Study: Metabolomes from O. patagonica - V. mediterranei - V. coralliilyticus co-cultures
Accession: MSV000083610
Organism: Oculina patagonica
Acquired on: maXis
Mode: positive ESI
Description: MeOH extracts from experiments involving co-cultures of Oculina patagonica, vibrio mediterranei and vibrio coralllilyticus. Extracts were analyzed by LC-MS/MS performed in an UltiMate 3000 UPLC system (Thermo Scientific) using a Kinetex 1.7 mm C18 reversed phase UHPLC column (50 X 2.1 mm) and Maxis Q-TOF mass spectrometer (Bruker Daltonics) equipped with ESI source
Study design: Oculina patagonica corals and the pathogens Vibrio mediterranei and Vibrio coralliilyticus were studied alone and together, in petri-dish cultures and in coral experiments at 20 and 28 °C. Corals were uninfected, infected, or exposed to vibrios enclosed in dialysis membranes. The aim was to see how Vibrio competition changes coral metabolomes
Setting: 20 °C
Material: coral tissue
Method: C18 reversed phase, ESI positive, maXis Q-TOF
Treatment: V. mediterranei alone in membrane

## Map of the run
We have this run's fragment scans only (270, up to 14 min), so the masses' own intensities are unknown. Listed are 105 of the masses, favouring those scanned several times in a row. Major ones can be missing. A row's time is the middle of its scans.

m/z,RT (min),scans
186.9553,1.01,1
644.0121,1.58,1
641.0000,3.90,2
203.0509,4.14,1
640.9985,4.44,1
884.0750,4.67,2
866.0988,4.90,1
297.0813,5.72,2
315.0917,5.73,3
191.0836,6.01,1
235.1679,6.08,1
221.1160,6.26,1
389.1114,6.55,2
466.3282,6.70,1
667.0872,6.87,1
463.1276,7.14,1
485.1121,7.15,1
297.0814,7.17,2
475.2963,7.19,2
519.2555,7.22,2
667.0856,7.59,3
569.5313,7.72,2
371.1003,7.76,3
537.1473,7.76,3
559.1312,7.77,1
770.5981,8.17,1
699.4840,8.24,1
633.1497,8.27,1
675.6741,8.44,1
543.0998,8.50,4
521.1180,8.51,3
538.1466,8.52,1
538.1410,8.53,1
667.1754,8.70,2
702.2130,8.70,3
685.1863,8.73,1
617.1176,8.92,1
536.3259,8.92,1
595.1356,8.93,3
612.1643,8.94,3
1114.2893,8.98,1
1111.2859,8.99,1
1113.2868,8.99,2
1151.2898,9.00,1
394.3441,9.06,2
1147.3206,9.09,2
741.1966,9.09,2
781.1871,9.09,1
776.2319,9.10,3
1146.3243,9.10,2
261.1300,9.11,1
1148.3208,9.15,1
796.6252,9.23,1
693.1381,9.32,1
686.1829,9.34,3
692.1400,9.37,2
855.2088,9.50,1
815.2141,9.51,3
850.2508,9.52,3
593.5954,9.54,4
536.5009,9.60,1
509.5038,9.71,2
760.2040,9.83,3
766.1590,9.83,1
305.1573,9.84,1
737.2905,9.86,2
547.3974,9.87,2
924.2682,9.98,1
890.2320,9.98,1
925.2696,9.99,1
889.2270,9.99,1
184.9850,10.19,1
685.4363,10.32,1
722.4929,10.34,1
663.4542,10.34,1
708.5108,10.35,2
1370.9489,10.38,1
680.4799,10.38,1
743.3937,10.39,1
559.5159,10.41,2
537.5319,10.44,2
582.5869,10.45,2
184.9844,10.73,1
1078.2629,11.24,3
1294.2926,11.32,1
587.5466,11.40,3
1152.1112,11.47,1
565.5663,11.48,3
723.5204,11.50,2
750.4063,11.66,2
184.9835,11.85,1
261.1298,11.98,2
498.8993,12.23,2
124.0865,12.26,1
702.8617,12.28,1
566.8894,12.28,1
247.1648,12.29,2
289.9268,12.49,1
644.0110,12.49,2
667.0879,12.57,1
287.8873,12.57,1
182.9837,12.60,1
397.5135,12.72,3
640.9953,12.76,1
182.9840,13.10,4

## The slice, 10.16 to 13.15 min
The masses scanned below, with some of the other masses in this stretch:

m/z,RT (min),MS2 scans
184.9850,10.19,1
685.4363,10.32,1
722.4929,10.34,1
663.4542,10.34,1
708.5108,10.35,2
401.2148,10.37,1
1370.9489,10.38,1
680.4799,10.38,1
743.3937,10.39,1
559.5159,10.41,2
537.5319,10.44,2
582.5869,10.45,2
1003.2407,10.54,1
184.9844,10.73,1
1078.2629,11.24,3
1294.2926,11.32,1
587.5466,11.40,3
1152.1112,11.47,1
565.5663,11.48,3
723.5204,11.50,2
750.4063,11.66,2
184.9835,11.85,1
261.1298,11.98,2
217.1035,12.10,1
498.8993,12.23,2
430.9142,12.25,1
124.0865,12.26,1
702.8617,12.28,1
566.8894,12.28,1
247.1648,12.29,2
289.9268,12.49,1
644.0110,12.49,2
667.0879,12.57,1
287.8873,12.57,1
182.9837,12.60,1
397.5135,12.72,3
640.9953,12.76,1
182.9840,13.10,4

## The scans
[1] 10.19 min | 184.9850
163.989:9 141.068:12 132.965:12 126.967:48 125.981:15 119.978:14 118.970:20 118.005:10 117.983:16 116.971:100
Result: Likely inorganic or metal-containing ion.

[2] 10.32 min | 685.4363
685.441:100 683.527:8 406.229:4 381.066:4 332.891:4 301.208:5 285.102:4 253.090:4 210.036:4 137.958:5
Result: Best ion formula, uncertain: C42H63NaO4P+. This ion alone may not settle the call.

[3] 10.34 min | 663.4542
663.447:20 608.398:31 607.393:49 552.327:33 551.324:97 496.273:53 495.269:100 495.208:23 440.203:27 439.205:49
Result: Likely Tris(2,4-di-tert-butylphenyl)phosphate, CC(C)(C)c1ccc(OP(=O)(Oc2ccc(C(C)(C)C)cc2C(C)(C)C)Oc2ccc(C(C)(C)C)cc2C(C)(C)C)c(C(C)(C)C)c1 (C42H63O4P, [M+H]+). Likely class: Organic phosphoric acids and derivatives.
Structure candidates for C42H63O4P [M+H]+, most likely first: Tris(2,4-di-tert-butylphenyl)phosphate, CC(C)(C)c1ccc(OP(=O)(Oc2ccc(C(C)(C)C)cc2C(C)(C)C)Oc2ccc(C(C)(C)C)cc2C(C)(C)C)c(C(C)(C)C)c1, p=0.79; none of these, p=0.21

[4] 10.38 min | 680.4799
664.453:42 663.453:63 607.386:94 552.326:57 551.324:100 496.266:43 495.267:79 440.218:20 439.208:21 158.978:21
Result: Appears at about the same time as scan 3, and the two masses fit one molecule, C42H63O4P, as [M+H]+ there and [M+NH4]+ here. So this ion is probably C42H67NO4P+.

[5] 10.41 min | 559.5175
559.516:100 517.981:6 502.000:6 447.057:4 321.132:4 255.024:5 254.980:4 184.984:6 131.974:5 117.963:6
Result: Best ion formula, uncertain: C34H68N2NaO2+. This ion alone may not settle the call.

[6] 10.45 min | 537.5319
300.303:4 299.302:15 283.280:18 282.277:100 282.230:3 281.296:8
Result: Composition C34H69N2O2+; not identified further. A better scan would help confirm this.

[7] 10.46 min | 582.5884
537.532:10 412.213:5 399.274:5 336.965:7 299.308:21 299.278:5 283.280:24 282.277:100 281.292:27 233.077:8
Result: Best ion formula, uncertain: C36H76N3O2+. A better scan would help confirm this.
Structure candidates for C36H72N2O2 [M+NH4]+, most likely first: N-[2-(hexadecanoylamino)ethyl]octadecanamide, CCCCCCCCCCCCCCCCCC(=O)NCCNC(=O)CCCCCCCCCCCCCCC, p=0.30; none of these, p=0.70

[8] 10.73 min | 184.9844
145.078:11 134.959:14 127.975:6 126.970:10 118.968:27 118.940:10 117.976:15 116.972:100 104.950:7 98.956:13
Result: Likely inorganic or metal-containing ion.

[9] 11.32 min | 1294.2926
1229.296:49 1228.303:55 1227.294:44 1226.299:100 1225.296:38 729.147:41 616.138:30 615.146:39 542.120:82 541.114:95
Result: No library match. No formula scored well.

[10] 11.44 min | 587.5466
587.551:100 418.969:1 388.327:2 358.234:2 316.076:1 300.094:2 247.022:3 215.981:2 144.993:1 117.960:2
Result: Best ion formula, uncertain: C36H72N2NaO2+. This ion alone may not settle the call.

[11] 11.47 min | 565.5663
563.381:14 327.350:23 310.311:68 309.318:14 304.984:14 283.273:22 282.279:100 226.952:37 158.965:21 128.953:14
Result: Best ion formula, uncertain: C36H73N2O2+. A better scan would help confirm this.
Structure candidates for C36H72N2O2 [M+H]+, most likely first: N-[2-(hexadecanoylamino)ethyl]octadecanamide, CCCCCCCCCCCCCCCCCC(=O)NCCNC(=O)CCCCCCCCCCCCCCC, p=0.27; N-[4-(hexadecanoylamino)butyl]hexadecanamide, CCCCCCCCCCCCCCCC(=O)NCCCCNC(=O)CCCCCCCCCCCCCCC, p=0.10; none of these, p=0.63

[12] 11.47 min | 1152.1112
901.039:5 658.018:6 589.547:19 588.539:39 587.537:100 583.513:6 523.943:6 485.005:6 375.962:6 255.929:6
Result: Best ion formula, uncertain: C72H144N4NaO4+. This ion alone may not settle the call. Much of the strong signal is not assigned to this ion.

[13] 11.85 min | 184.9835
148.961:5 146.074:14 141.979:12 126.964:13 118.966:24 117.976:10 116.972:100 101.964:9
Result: Likely inorganic or metal-containing ion.

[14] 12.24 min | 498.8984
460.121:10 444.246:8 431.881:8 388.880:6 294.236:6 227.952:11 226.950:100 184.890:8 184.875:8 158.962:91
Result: Likely salt cluster ion.

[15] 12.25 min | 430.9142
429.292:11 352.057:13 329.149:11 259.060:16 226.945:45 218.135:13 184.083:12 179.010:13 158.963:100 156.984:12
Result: Likely salt cluster ion. A better scan would help confirm this.

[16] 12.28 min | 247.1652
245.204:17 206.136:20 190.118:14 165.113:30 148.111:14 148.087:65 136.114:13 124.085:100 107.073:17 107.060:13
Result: Composition C12H19N6+; not identified further. A better scan would help confirm this. Much of the strong signal is not assigned to this ion.

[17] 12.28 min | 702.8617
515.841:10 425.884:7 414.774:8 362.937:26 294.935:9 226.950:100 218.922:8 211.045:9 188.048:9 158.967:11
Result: Likely salt cluster ion. A better scan would help confirm this.

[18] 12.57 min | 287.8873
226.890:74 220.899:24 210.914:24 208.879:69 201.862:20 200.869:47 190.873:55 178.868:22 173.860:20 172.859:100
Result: Best ion formula, uncertain: C5H4BrN3NaOS2+. Much of the strong signal is not assigned to this ion.

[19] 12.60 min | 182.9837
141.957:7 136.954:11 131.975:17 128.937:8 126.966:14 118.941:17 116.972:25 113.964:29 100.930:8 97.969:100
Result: Likely inorganic or metal-containing ion.

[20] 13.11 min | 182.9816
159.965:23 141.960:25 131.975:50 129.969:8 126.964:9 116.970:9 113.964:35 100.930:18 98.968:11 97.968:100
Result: Likely inorganic or metal-containing ion.

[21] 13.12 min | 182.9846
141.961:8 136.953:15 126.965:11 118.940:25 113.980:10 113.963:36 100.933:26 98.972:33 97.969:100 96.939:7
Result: Likely inorganic or metal-containing ion. A better scan would help confirm this.

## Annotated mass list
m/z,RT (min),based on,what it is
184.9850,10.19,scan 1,probably an inorganic or metal-containing ion
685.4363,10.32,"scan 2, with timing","probably [M+Na]+ of the molecule that gives 663.4542 (likely Tris(2,4-di-tert-butylphenyl)phosphate), usually a lab contaminant"
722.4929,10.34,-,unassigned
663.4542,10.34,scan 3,"likely Tris(2,4-di-tert-butylphenyl)phosphate, C42H63O4P [M+H]+, usually a lab contaminant"
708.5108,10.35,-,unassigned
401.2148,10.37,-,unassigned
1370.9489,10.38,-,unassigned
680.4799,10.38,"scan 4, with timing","probably [M+NH4]+ of the molecule that gives 663.4542 (likely Tris(2,4-di-tert-butylphenyl)phosphate), usually a lab contaminant"
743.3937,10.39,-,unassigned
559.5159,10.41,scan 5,tentatively C34H68N2NaO2+
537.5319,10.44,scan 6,probably C34H69N2O2+
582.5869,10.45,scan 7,tentatively C36H76N3O2+
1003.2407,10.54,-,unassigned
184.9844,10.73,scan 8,probably an inorganic or metal-containing ion
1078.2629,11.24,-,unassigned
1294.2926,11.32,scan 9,unassigned
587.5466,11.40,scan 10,tentatively C36H72N2NaO2+
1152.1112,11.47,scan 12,tentatively C72H144N4NaO4+ (the spectrum may be mixed)
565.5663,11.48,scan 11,tentatively C36H73N2O2+
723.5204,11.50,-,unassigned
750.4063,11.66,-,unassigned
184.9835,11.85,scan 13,probably an inorganic or metal-containing ion
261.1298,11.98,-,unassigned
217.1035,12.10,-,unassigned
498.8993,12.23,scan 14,probably a salt cluster ion
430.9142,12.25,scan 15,probably a salt cluster ion
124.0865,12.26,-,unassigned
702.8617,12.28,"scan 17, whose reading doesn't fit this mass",unassigned
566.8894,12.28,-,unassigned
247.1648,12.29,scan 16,probably C12H19N6+ (the spectrum may be mixed)
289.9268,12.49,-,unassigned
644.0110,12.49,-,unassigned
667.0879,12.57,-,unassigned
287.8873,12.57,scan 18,tentatively C5H4BrN3NaOS2+ (the spectrum may be mixed)
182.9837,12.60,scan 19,probably an inorganic or metal-containing ion
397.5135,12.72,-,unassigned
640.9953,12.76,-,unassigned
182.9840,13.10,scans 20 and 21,probably an inorganic or metal-containing ion

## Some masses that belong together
- At 10.34 min, 3 masses probably come from one molecule, likely Tris(2,4-di-tert-butylphenyl)phosphate (C42H63O4P), usually a lab contaminant: 663.4542 [M+H]+, 685.4363 [M+Na]+ and 680.4799 [M+NH4]+.